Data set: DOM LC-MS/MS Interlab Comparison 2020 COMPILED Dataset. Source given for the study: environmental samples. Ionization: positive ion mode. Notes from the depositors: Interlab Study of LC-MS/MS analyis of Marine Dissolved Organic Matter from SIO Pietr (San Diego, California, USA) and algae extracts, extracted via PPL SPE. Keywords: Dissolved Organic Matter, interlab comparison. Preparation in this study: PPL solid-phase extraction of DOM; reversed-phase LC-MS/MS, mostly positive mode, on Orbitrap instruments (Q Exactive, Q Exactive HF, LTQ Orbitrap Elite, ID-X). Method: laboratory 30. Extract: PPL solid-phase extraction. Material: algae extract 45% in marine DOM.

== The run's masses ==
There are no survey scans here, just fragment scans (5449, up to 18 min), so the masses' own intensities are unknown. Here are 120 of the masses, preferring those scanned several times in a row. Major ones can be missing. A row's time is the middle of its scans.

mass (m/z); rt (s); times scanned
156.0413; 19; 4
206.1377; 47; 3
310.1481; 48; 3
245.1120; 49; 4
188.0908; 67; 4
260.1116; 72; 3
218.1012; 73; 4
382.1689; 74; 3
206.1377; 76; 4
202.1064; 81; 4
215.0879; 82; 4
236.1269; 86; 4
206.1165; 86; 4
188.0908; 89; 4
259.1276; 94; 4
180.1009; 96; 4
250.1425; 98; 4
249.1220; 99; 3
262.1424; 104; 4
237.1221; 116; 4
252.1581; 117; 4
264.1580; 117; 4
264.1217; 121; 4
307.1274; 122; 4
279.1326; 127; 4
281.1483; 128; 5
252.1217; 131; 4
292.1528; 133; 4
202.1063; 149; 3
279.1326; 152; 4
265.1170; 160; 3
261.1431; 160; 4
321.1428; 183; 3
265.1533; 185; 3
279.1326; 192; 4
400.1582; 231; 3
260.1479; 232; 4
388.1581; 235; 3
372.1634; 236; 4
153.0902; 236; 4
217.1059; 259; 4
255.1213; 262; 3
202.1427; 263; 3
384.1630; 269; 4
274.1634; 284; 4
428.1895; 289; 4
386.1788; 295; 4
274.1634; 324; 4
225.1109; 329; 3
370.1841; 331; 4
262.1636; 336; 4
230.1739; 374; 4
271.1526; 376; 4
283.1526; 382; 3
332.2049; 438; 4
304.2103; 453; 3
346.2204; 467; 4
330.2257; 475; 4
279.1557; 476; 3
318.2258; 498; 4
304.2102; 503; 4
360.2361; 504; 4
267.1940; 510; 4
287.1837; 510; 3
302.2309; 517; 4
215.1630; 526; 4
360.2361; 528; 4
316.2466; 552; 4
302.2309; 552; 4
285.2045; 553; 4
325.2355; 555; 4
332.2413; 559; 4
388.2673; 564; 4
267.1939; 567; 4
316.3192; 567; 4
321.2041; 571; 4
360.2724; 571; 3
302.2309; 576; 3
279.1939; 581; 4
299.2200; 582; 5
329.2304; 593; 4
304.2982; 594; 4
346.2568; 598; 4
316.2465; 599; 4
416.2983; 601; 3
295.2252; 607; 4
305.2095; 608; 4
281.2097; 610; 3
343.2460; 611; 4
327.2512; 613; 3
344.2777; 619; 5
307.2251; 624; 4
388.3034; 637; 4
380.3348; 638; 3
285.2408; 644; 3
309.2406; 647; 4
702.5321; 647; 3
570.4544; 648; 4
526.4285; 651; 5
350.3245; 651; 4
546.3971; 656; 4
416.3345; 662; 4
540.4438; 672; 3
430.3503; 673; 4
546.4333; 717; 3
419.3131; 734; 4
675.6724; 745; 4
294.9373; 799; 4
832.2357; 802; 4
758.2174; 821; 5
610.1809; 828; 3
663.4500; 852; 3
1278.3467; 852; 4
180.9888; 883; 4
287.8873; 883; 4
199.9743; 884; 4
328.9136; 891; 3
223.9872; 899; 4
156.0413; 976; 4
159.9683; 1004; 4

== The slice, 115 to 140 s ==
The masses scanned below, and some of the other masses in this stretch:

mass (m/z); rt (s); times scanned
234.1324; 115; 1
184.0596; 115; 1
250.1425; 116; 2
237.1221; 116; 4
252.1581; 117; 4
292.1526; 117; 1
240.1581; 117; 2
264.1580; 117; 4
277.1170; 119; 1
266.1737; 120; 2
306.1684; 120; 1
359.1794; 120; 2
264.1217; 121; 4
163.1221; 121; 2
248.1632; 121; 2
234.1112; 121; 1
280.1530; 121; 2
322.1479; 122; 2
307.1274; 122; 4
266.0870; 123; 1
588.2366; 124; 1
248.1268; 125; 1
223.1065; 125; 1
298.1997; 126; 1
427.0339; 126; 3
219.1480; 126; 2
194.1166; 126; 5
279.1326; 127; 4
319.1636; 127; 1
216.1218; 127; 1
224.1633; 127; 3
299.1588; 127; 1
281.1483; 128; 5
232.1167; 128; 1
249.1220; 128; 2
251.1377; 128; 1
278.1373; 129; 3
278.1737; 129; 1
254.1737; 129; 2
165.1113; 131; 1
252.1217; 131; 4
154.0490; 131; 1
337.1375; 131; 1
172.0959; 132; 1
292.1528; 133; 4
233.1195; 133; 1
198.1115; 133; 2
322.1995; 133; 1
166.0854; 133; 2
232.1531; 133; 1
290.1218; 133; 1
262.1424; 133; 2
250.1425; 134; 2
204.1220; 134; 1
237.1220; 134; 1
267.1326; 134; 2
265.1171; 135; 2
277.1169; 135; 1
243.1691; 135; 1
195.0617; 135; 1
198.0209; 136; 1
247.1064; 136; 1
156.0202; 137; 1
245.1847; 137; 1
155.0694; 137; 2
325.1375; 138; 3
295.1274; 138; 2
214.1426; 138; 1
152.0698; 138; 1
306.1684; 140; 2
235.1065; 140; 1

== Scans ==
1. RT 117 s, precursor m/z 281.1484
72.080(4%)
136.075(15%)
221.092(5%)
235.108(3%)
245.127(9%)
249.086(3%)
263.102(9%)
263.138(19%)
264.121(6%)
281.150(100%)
The ion is C14H21N2O4+.
Peak formulas, by exact mass:
  281.150 precursor
  264.121 C14H18NO4+ loss of NH3
  263.138 C14H19N2O3+ loss of H2O
  245.127 C14H17N2O2+ loss of 2 H2O
  221.092 C11H13N2O3+ loss of C3H8O
  136.075 C8H10NO+ loss of C6H11NO3
  72.080 C4H10N+

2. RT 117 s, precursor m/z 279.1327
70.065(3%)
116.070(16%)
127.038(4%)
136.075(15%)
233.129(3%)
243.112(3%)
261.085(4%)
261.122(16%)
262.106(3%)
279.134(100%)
The ion is C14H19N2O4+. Class: Carboxylic acids and derivatives.
Peak formulas, by exact mass:
  279.134 precursor
  262.106 C14H16NO4+ loss of NH3
  261.122 C14H17N2O3+ loss of H2O
  243.112 C14H15N2O2+ loss of 2 H2O
  136.075 C8H10NO+ loss of C6H9NO3
  127.038 C6H7O3+ loss of C8H12N2O
  116.070 C5H10NO2+ loss of C9H9NO2
  70.065 C4H8N+

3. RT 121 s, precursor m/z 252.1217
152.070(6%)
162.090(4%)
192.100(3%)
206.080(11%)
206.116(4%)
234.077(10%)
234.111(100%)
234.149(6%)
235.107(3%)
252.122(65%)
Likely formula C13H17NO4 ([M+H]+, ion C13H18NO4+).
Peak formulas, by exact mass:
  252.122 precursor
  234.111 C13H16NO3+ loss of H2O
  206.116 C12H16NO2+ loss of CH2O2
  206.080 C11H12NO3+ loss of C2H6O
  152.070 C8H10NO2+ loss of C5H8O2

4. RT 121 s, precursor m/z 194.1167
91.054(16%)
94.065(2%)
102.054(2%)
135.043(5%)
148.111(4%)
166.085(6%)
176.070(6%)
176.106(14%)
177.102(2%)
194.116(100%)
The ion is C11H16NO2+.
Peak formulas, by exact mass:
  194.116 precursor
  176.106 C11H14NO+ loss of H2O
  166.085 C9H12NO2+ loss of C2H4
  148.111 C10H14N+ loss of CH2O2
  135.043 C8H7O2+ loss of C3H9N
  102.054 C4H8NO2+ loss of C7H8
  94.065 C6H8N+ loss of C5H8O2
  91.054 C7H7+ loss of C4H9NO2

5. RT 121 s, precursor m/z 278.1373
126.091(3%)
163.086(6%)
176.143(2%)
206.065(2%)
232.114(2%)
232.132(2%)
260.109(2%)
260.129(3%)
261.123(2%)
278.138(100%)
Tentative composition C15H20NO4+.
Peak formulas, by exact mass:
  278.138 precursor
  232.132 C14H18NO2+ loss of CH2O2
  176.143 C12H18N+ loss of C3H2O4
  126.091 C7H12NO+ loss of C8H8O3

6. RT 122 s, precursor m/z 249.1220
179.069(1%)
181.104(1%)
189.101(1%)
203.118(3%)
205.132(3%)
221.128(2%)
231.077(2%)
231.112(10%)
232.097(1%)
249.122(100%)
The ion is C13H17N2O3+.
Peak formulas, by exact mass:
  249.122 precursor
  231.112 C13H15N2O2+ loss of H2O
  221.128 C12H17N2O2+ loss of CO
  205.132 C12H17N2O+ loss of CO2
  189.101 C11H13N2O+ loss of C2H4O2
  179.069 C10H11O3+ loss of C3H6N2

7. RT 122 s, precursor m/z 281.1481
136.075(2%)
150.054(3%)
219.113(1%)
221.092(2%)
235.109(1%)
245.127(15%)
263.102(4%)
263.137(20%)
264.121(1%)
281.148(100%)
The ion is C14H21N2O4+.
Peak formulas, by exact mass:
  281.148 precursor
  264.121 C14H18NO4+ loss of NH3
  263.137 C14H19N2O3+ loss of H2O
  245.127 C14H17N2O2+ loss of 2 H2O
  150.054 C8H8NO2+ loss of C6H13NO2
  136.075 C8H10NO+ loss of C6H11NO3
Ranked candidates for C14H20N2O4 [M+H]+:
  NCCCC(NC(Cc1ccccc1)C(=O)O)C(=O)O 16%
  2,5-bis(propylamino)terephthalic acid, CCCNc1cc(C(=O)O)c(NCCC)cc1C(=O)O 9%
  none of these 75%

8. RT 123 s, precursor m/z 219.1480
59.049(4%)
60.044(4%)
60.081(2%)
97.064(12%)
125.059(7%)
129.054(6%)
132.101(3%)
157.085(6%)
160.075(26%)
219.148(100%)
Likely formula C13H18N2O ([M+H]+, ion C13H19N2O+).
Peak formulas, by exact mass:
  219.148 precursor
  160.075 C10H10NO+ loss of C3H9N
  97.064 C6H9O+ loss of C7H10N2
  60.081 C3H10N+ loss of C10H9NO
  60.044 C2H6NO+ loss of C11H13N
  59.049 C3H7O+ loss of C10H12N2

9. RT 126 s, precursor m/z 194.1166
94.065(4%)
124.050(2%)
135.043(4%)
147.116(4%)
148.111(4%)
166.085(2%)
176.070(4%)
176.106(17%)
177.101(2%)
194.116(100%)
The ion is C11H16NO2+.
Peak formulas, by exact mass:
  194.116 precursor
  176.106 C11H14NO+ loss of H2O
  166.085 C9H12NO2+ loss of C2H4
  148.111 C10H14N+ loss of CH2O2
  135.043 C8H7O2+ loss of C3H9N
  94.065 C6H8N+ loss of C5H8O2

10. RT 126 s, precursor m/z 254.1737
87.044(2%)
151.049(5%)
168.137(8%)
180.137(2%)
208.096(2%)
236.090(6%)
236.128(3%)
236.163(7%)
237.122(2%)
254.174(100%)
Tentative composition C14H24NO3+.

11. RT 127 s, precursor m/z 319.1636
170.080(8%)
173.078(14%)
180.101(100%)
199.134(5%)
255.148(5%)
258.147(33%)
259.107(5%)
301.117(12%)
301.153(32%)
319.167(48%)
Likely formula C17H22N2O4 ([M+H]+, ion C17H23N2O4+). Class: Pyrroles.
Peak formulas, by exact mass:
  319.167 precursor
  301.153 C17H21N2O3+ loss of H2O
  259.107 C14H15N2O3+ loss of C3H8O
  258.147 C16H20NO2+ loss of CH3NO2
  255.148 C16H19N2O+ loss of CH2O2 + H2O
  180.101 C10H14NO2+ loss of C7H9NO2
  170.080 C8H12NO3+ loss of C9H11NO
Ranked candidates for C17H22N2O4 [M+H]+:
  Cc1c(C(=O)O)[nH]c(C(C)(C)c2[nH]c(C(=O)O)c(C)c2C)c1C 15%
  none of these 85%

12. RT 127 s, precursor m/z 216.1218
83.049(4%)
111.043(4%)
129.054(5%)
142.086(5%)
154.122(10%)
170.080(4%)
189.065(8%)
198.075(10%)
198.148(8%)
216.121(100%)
The ion is C10H18NO4+.
Peak formulas, by exact mass:
  216.121 precursor
  170.080 C8H12NO3+ loss of C2H6O
  154.122 C9H16NO+ loss of CH2O3
  142.086 C7H12NO2+ loss of C3H6O2
  129.054 C6H9O3+ loss of C4H9NO
  111.043 C6H7O2+ loss of C4H11NO2
  83.049 C5H7O+ loss of C5H11NO3

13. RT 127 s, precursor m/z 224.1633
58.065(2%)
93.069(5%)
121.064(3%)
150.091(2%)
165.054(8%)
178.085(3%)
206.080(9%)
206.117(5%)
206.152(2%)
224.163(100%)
Tentative composition C13H22NO2+. A better scan would help confirm this.

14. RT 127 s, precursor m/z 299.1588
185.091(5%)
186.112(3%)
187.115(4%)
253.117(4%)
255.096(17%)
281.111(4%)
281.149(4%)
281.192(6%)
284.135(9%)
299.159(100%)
Likely formula C14H22N2O5 ([M+H]+, ion C14H23N2O5+).
Peak formulas, by exact mass:
  299.159 precursor
  284.135 C13H20N2O5+•
  281.149 C14H21N2O4+ loss of H2O
  255.096 C11H15N2O5+ loss of C3H8
  253.117 C12H17N2O4+ loss of C2H6O
  186.112 C9H16NO3+ loss of C5H7NO2
  185.091 C8H13N2O3+ loss of C6H10O2

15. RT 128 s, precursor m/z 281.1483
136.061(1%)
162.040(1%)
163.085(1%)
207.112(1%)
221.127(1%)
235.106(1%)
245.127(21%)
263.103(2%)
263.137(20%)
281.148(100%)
The ion is C14H21N2O4+.
Peak formulas, by exact mass:
  281.148 precursor
  263.137 C14H19N2O3+ loss of H2O
  245.127 C14H17N2O2+ loss of 2 H2O
  221.127 C12H17N2O2+ loss of C2H4O2
  207.112 C11H15N2O2+ loss of C3H6O2
  163.085 C9H11N2O+ loss of C5H10O3

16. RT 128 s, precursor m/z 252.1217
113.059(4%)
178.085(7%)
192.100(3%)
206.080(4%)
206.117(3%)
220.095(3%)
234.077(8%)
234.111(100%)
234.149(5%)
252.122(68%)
Likely formula C13H17NO4 ([M+H]+, ion C13H18NO4+).
Peak formulas, by exact mass:
  252.122 precursor
  234.111 C13H16NO3+ loss of H2O
  206.080 C11H12NO3+ loss of C2H6O
  178.085 C10H12NO2+ loss of C3H6O2

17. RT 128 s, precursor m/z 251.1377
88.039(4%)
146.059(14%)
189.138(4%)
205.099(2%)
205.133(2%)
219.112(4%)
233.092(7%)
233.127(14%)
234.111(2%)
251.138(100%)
Likely formula C13H18N2O3 ([M+H]+, ion C13H19N2O3+).
Peak formulas, by exact mass:
  251.138 precursor
  234.111 C13H16NO3+ loss of NH3
  233.127 C13H17N2O2+ loss of H2O
  219.112 C12H15N2O2+ loss of CH4O
  205.133 C12H17N2O+ loss of CH2O2
  189.138 C12H17N2+ loss of CH2O3
  146.059 C9H8NO+ loss of C4H11NO2
  88.039 C3H6NO2+ loss of C10H13NO

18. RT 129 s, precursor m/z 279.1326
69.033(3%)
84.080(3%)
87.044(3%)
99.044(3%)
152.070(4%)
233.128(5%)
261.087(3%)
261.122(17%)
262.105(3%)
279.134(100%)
Likely formula C14H18N2O4 ([M+H]+, ion C14H19N2O4+).
Peak formulas, by exact mass:
  279.134 precursor
  262.105 C14H16NO4+ loss of NH3
  261.122 C14H17N2O3+ loss of H2O
  233.128 C13H17N2O2+ loss of CH2O2
  152.070 C8H10NO2+ loss of C6H9NO2
  99.044 C5H7O2+ loss of C9H12N2O2
  87.044 C4H7O2+ loss of C10H12N2O2
  84.080 C5H10N+ loss of C9H9NO4
  69.033 C4H5O+

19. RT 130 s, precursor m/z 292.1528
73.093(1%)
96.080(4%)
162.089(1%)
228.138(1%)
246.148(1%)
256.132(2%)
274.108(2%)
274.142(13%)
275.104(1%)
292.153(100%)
Likely formula C16H21NO4 ([M+H]+, ion C16H22NO4+).
Peak formulas, by exact mass:
  292.153 precursor
  274.142 C16H20NO3+ loss of H2O
  256.132 C16H18NO2+ loss of 2 H2O
  246.148 C15H20NO2+ loss of CH2O2
  228.138 C15H18NO+ loss of CH2O2 + H2O
  96.080 C6H10N+ loss of C10H12O4

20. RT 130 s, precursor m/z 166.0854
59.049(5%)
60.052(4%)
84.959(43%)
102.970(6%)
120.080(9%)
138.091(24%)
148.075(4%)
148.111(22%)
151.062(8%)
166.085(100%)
Likely formula C9H11NO2 ([M+H]+, ion C9H12NO2+).

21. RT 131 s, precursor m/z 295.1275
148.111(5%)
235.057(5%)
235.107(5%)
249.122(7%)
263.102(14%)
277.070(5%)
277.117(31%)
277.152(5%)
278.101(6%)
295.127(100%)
The ion is C14H19N2O5+.
Peak formulas, by exact mass:
  295.127 precursor
  278.101 C14H16NO5+ loss of NH3
  277.117 C14H17N2O4+ loss of H2O
  263.102 C13H15N2O4+ loss of CH4O
  249.122 C13H17N2O3+ loss of CH2O2
  235.107 C12H15N2O3+ loss of C2H4O2
  148.111 C10H14N+ loss of C4H5NO5

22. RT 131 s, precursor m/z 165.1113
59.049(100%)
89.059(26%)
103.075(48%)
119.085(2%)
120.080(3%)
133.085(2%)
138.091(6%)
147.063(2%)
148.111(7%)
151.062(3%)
Likely Triethylene glycol monomethyl ether, COCCOCCOCCO (C7H16O4, [M+H]+). Class: Organooxygen compounds.
Peak formulas, by exact mass:
  103.075 C5H11O2+ loss of C2H6O2
  89.059 C4H9O2+ loss of C3H8O2
  59.049 C3H7O+ loss of C4H10O3
Ranked candidates for C7H16O4 [M+H]+:
  Triethylene glycol monomethyl ether, COCCOCCOCCO 74%
  none of these 26%

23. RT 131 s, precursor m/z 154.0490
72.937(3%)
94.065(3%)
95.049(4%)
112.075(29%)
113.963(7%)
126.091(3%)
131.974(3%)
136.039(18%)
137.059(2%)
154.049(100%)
The ion is C7H8NO3+.

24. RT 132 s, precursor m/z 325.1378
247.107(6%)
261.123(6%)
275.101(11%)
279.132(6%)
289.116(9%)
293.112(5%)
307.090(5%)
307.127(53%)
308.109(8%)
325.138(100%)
Likely formula C15H20N2O6 ([M+H]+, ion C15H21N2O6+).
Peak formulas, by exact mass:
  325.138 precursor
  307.127 C15H19N2O5+ loss of H2O
  293.112 C14H17N2O5+ loss of CH4O
  289.116 C15H17N2O4+ loss of 2 H2O
  279.132 C14H19N2O4+ loss of CH2O2
  275.101 C14H15N2O4+
  261.123 C14H17N2O3+ loss of CH2O2 + H2O
  247.107 C13H15N2O3+ loss of C2H6O3

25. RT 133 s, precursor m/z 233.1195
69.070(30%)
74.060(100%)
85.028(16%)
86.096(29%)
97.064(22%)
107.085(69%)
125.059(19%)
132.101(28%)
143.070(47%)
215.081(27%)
Small ions: 143.070 C7H11O3+, 97.064 C6H9O+, 85.028 C4H5O2+, 69.070 C5H9+. No confident formula. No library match.

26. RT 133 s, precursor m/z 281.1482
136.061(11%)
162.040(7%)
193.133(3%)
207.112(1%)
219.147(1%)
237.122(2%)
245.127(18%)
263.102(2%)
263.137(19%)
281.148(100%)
Tentative composition C14H21N2O4+.
Peak formulas, by exact mass:
  281.148 precursor
  263.137 C14H19N2O3+ loss of H2O
  245.127 C14H17N2O2+ loss of 2 H2O
  237.122 C12H17N2O3+ loss of C2H4O
  219.147 C13H19N2O+ loss of CH2O3
  207.112 C11H15N2O2+ loss of C3H6O2
  193.133 C11H17N2O+ loss of C3H4O3

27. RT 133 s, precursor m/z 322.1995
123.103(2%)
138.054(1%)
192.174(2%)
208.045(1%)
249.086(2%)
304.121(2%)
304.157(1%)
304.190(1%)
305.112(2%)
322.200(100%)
The ion is C18H28NO4+. A better scan would help confirm this.

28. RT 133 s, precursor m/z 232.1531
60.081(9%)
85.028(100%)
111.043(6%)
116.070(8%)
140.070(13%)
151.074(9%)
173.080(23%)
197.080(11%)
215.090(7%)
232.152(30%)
[M+H]+ of CAR 4:0, C11H21NO4 (rule-based lipid annotation).
Peak formulas, by exact mass:
  232.152 precursor
  173.080 C8H13O4+ loss of C3H9N
  151.074 C9H11O2+
  116.070 C5H10NO2+ loss of C6H12O2
  111.043 C6H7O2+
  85.028 C4H5O2+ loss of C7H17NO2
  60.081 C3H10N+ loss of C8H12O4

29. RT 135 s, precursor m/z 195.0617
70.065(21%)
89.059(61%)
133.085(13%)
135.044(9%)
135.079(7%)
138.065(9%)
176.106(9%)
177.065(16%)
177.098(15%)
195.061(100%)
Small ions: 138.065 C6H8N3O+, 89.059 C4H9O2+. Commonly read as 89.059 (polyethylene glycol unit), though other structures fit. No confident formula. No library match.

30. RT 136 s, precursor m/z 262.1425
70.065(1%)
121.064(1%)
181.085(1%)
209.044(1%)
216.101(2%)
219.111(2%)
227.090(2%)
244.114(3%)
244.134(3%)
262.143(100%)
Likely formula C15H19NO3 ([M+H]+, ion C15H20NO3+).

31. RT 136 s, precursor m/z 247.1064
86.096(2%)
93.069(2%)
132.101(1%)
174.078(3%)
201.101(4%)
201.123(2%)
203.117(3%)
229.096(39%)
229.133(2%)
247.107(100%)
The ion is C13H15N2O3+.
Peak formulas, by exact mass:
  247.107 precursor
  229.096 C13H13N2O2+ loss of H2O
  203.117 C12H15N2O+ loss of CO2
  201.101 C12H13N2O+ loss of CH2O2
  93.069 C7H9+ loss of C6H6N2O3

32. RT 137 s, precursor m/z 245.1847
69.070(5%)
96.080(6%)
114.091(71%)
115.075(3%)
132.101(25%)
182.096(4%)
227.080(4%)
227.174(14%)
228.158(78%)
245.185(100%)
Likely N-(6-aminohexanoyl)-6-aminohexanoic acid, NCCCCCC(=O)NCCCCCC(=O)O (C12H24N2O3, [M+H]+). Class: Fatty Acyls.
Peak formulas, by exact mass:
  245.185 precursor
  228.158 C12H22NO3+ loss of NH3
  227.174 C12H23N2O2+ loss of H2O
  132.101 C6H14NO2+ loss of C6H11NO
  115.075 C6H11O2+ loss of C6H14N2O
  114.091 C6H12NO+ loss of C6H13NO2
  96.080 C6H10N+ loss of C6H15NO3
  69.070 C5H9+ loss of C7H16N2O3
Ranked candidates for C12H24N2O3 [M+H]+:
  N-(6-aminohexanoyl)-6-aminohexanoic acid, NCCCCCC(=O)NCCCCCC(=O)O 73%
  none of these 27%

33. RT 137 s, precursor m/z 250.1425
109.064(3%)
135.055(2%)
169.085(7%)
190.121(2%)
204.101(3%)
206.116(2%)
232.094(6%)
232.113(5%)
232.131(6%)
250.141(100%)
Precursor loses H2O to 232.131, C2H6O to 204.101, C2H4O2 to 190.121. Small ions: 169.085 C9H13O3+, 109.064 C7H9O+. No confident formula. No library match.

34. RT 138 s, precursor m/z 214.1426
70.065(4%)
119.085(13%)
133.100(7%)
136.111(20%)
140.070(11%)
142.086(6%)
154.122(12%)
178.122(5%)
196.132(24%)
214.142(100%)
The ion is C11H20NO3+.
Peak formulas, by exact mass:
  214.142 precursor
  196.132 C11H18NO2+ loss of H2O
  178.122 C11H16NO+ loss of 2 H2O
  154.122 C9H16NO+ loss of C2H4O2
  142.086 C7H12NO2+ loss of C4H8O
  140.070 C7H10NO2+ loss of C4H10O
  136.111 C9H14N+ loss of C2H6O3
  133.100 C10H13+
  119.085 C9H11+
  70.065 C4H8N+ loss of C7H12O3

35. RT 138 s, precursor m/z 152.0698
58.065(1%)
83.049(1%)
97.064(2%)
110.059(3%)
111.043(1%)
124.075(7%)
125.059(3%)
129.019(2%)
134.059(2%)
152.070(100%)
The ion is C8H10NO2+. Possibly formed in the source.
Peak formulas, by exact mass:
  152.070 precursor
  134.059 C8H8NO+ loss of H2O
  125.059 C7H9O2+ loss of HCN
  124.075 C7H10NO+ loss of CO
  111.043 C6H7O2+ loss of C2H3N
  110.059 C6H8NO+ loss of C2H2O
  97.064 C6H9O+ loss of C2HNO
  83.049 C5H7O+ loss of C3H3NO

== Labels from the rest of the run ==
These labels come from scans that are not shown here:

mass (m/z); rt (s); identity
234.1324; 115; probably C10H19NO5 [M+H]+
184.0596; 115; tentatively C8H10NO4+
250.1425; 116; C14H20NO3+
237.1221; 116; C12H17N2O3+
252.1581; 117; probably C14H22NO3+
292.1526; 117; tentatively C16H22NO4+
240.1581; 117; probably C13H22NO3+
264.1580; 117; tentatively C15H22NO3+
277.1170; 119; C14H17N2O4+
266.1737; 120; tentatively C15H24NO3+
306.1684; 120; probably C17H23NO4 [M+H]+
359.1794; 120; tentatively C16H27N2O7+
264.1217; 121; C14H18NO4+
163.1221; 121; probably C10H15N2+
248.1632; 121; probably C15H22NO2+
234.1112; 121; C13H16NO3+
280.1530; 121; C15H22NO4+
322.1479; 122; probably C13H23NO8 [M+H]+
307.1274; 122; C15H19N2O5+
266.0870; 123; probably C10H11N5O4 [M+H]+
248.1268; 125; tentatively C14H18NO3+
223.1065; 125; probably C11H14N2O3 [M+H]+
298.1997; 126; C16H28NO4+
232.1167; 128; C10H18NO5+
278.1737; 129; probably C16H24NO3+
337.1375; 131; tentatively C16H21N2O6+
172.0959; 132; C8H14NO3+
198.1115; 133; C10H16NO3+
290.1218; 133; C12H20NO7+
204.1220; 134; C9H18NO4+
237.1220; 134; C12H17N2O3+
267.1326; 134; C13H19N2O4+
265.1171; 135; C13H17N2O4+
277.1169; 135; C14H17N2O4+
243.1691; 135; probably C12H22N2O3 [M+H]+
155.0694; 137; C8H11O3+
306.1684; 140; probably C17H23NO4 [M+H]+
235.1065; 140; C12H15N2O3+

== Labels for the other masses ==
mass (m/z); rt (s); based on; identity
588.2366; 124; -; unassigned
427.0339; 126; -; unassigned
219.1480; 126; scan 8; probably C13H18N2O [M+H]+
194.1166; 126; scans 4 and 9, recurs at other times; C11H16NO2+ (perhaps background, or a peak's tail)
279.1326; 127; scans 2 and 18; probably C14H18N2O4 [M+H]+
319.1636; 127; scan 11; probably C17H22N2O4 [M+H]+
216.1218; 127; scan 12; C10H18NO4+
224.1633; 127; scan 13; tentatively C13H22NO2+
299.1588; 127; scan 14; probably C14H22N2O5 [M+H]+
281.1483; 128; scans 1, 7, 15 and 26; C14H21N2O4+
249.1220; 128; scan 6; C13H17N2O3+
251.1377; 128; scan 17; probably C13H18N2O3 [M+H]+
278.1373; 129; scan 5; tentatively C15H20NO4+
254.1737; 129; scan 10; tentatively C14H24NO3+
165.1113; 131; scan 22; likely Triethylene glycol monomethyl ether, C7H16O4 [M+H]+, usually a lab contaminant
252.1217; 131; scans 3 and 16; probably C13H17NO4 [M+H]+
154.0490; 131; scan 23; probably C7H8NO3+
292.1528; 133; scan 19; probably C16H21NO4 [M+H]+
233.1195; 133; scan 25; unassigned
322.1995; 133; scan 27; probably C18H28NO4+
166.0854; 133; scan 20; probably C9H11NO2 [M+H]+
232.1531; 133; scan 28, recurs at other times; CAR 4:0, C11H21NO4 [M+H]+ (perhaps background, or a peak's tail)
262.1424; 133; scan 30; probably C15H19NO3 [M+H]+
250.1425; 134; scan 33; unassigned
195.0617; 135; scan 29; unassigned
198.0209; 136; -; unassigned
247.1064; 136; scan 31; C13H15N2O3+
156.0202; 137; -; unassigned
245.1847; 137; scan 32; likely N-(6-aminohexanoyl)-6-aminohexanoic acid, C12H24N2O3 [M+H]+, usually a lab contaminant
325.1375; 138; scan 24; probably C15H20N2O6 [M+H]+
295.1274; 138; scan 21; C14H19N2O5+
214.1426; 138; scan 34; C11H20NO3+
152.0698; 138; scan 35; C8H10NO2+